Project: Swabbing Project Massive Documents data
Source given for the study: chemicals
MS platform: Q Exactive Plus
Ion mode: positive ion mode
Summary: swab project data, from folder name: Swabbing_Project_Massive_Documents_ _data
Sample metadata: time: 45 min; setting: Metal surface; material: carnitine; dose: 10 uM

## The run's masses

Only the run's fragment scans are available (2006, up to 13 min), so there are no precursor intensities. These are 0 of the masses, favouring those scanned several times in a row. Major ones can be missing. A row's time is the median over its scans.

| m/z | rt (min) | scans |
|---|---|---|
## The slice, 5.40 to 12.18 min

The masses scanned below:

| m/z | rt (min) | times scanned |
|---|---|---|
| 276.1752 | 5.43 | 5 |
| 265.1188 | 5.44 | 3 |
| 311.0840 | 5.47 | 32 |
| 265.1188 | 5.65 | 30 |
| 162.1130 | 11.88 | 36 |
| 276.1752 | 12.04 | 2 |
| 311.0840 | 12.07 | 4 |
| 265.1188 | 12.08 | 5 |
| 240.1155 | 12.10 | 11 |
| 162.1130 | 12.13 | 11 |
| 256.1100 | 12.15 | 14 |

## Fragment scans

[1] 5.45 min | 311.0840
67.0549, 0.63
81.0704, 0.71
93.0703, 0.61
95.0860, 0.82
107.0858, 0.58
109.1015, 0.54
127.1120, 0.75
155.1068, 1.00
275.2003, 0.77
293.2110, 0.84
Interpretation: Low-mass fragments fit 107.0858 C8H11+, 95.0860 C7H11+, 93.0703 C7H9+, 81.0704 C6H9+, 67.0549 C5H7+. No formula scored well. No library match.

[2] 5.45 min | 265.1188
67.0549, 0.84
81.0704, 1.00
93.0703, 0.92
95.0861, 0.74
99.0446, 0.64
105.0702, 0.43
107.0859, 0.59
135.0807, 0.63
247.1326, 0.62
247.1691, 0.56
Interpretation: Best ion formula, uncertain: C13H17N2O4+. This scan alone may not settle the call. Confidence 0.83.
Ranked candidates for C13H16N2O4 [M+H]+:
- Phenylacetylglutamine, NC(=O)CCC(NC(=O)Cc1ccccc1)C(=O)O (17%)
- something else (83%)

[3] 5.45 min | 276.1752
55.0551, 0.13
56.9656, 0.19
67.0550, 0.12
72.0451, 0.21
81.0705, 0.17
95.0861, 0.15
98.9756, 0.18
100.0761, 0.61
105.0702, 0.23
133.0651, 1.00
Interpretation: Best ion formula, uncertain: C20H22N+. This scan alone may not settle the call. Much of the strong signal is not assigned to this ion.

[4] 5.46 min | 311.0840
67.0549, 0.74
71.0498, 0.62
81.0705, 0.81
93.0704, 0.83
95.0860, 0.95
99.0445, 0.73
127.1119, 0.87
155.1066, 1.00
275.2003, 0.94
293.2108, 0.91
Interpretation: Low-mass fragments fit 95.0860 C7H11+, 93.0704 C7H9+, 81.0705 C6H9+, 71.0498 C4H7O+, 67.0549 C5H7+. No formula scored well. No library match.

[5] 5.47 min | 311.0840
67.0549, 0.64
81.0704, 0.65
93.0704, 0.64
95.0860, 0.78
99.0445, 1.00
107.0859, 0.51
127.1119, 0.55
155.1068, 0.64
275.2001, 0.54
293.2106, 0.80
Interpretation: Low-mass fragments fit 107.0859 C8H11+, 95.0860 C7H11+, 93.0704 C7H9+, 81.0704 C6H9+, 67.0549 C5H7+. No formula scored well. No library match.

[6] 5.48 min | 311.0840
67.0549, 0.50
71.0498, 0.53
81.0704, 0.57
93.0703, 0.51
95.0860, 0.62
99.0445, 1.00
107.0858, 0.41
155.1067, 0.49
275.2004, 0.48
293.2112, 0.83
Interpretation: Low-mass fragments fit 95.0860 C7H11+, 93.0703 C7H9+, 81.0704 C6H9+, 71.0498 C4H7O+, 67.0549 C5H7+. No formula scored well. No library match.

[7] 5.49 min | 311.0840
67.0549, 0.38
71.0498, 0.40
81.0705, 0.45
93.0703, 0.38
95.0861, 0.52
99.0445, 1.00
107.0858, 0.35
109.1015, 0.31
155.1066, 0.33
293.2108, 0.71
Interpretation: Low-mass fragments fit 95.0861 C7H11+, 93.0703 C7H9+, 81.0705 C6H9+, 71.0498 C4H7O+, 67.0549 C5H7+. No formula scored well. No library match.

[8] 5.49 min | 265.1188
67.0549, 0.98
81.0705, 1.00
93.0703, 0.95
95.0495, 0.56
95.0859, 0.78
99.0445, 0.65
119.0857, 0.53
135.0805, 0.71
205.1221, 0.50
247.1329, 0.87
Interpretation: Best ion formula, uncertain: C13H17N2O4+. This scan alone may not settle the call. Confidence 0.81.
Ranked candidates for C13H16N2O4 [M+H]+:
- Phenylacetylglutamine, NC(=O)CCC(NC(=O)Cc1ccccc1)C(=O)O (17%)
- something else (83%)

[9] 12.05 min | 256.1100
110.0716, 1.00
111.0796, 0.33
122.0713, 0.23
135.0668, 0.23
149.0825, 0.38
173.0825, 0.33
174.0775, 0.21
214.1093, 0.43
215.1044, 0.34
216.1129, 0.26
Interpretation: Reads as magnesium adduct ion (MgC18H16+). Confidence 0.51.

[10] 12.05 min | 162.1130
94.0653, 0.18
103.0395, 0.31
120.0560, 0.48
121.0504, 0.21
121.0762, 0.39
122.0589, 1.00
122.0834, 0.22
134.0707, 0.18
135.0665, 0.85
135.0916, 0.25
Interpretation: Neutral losses: C3H9N to 103.0395. Ion formula C7H16NO3+; adduct and structure open. This scan alone may not settle the call.

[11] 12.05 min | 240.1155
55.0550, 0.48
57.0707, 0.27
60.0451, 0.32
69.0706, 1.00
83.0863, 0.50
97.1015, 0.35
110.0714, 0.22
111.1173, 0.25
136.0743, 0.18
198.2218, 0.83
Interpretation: Low-mass fragments fit 97.1015 C7H13+, 83.0863 C6H11+, 69.0706 C5H9+, 60.0451 C2H6NO+, 55.0550 C4H7+. No formula scored well. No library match.

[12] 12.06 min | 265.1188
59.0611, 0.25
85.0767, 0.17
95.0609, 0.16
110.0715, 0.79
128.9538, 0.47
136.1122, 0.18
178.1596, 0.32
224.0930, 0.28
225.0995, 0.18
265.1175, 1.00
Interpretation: Best ion formula, uncertain: C13H17N2O4+. This scan alone may not settle the call.

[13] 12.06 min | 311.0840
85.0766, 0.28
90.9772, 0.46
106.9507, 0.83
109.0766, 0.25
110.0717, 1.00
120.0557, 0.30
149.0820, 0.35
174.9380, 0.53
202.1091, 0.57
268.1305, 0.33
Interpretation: Low-mass fragments fit 109.0766 C6H9N2+, 85.0766 C4H9N2+. No formula scored well. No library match.

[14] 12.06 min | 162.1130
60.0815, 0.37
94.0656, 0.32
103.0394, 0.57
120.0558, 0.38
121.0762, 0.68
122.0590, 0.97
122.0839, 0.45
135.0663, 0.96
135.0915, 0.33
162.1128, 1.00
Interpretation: Neutral losses: C3H9N to 103.0394. Ion formula C7H16NO3+; adduct and structure open. This scan alone may not settle the call.

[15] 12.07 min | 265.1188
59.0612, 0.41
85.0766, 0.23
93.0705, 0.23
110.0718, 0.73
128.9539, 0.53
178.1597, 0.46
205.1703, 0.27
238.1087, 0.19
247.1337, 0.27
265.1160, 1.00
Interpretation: Neutral losses: HCN to 238.1087. Best ion formula, uncertain: C13H17N2O4+. This scan alone may not settle the call. Confidence 0.85.

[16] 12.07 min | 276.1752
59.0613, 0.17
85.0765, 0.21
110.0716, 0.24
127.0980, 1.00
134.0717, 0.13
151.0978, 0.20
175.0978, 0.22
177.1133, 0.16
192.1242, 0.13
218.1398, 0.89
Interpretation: Low-mass fragments fit 85.0765 C4H9N2+, 59.0613 C2H7N2+. No formula scored well. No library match.

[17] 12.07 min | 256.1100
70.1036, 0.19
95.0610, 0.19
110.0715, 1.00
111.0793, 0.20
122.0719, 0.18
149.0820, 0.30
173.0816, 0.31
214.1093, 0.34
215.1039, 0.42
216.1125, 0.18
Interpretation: Reads as magnesium adduct ion (MgC18H16+). Confidence 0.51.

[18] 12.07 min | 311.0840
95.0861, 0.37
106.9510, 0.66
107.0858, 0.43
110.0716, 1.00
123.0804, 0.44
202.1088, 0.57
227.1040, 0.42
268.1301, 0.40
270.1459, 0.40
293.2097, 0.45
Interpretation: Low-mass fragments fit 107.0858 C8H11+, 95.0861 C7H11+. No formula scored well. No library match.

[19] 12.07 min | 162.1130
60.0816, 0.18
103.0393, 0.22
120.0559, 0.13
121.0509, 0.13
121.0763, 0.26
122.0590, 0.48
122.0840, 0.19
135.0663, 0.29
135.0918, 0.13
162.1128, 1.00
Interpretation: Neutral losses: C3H9N to 103.0393. Ion formula C7H16NO3+; adduct and structure open. This scan alone may not settle the call.

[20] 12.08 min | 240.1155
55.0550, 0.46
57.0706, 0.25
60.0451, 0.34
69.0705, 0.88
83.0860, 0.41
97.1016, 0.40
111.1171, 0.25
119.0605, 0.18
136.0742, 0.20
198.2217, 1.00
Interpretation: Low-mass fragments fit 97.1016 C7H13+, 83.0860 C6H11+, 69.0705 C5H9+, 60.0451 C2H6NO+, 55.0550 C4H7+. No formula scored well. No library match.

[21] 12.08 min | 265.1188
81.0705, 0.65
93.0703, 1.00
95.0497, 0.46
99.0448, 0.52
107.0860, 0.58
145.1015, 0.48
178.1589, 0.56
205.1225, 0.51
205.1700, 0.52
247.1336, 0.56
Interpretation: Best ion formula, uncertain: C13H17N2O4+. This scan alone may not settle the call. Confidence 0.85.

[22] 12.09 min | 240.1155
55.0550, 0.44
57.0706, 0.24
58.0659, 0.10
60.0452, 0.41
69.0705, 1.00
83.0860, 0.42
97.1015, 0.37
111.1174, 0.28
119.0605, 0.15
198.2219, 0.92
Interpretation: Likely formula C13H18ClNO ([M+H]+, ion C13H19ClNO+). This scan alone may not settle the call. Confidence 0.73.

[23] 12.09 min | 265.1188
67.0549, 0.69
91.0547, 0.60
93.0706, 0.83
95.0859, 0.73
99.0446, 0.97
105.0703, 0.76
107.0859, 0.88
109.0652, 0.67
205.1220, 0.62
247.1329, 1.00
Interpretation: Best ion formula, uncertain: C13H17N2O4+. This scan alone may not settle the call. Confidence 0.85.

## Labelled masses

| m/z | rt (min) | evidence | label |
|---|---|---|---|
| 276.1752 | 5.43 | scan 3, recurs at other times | tentatively C20H22N+ (the spectrum may be mixed) (perhaps background, or a peak's tail) |
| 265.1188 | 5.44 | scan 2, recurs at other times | tentatively C13H17N2O4+ (perhaps background, or a peak's tail) |
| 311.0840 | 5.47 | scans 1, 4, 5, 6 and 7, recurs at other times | unlabelled (perhaps background, or a peak's tail) |
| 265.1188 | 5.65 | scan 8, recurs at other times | tentatively C13H17N2O4+ (perhaps background, or a peak's tail) |
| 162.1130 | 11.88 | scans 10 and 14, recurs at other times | probably C7H16NO3+ (perhaps background, or a peak's tail) |
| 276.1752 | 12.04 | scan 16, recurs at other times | unlabelled (perhaps background, or a peak's tail) |
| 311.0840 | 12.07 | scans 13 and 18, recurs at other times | unlabelled (perhaps background, or a peak's tail) |
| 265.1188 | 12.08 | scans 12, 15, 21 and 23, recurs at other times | tentatively C13H17N2O4+ (perhaps background, or a peak's tail) |
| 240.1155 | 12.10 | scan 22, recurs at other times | probably C13H18ClNO [M+H]+ (perhaps background, or a peak's tail) |
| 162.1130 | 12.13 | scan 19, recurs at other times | probably C7H16NO3+ (perhaps background, or a peak's tail) |
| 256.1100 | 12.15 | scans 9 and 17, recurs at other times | probably a magnesium adduct ion (perhaps background, or a peak's tail) |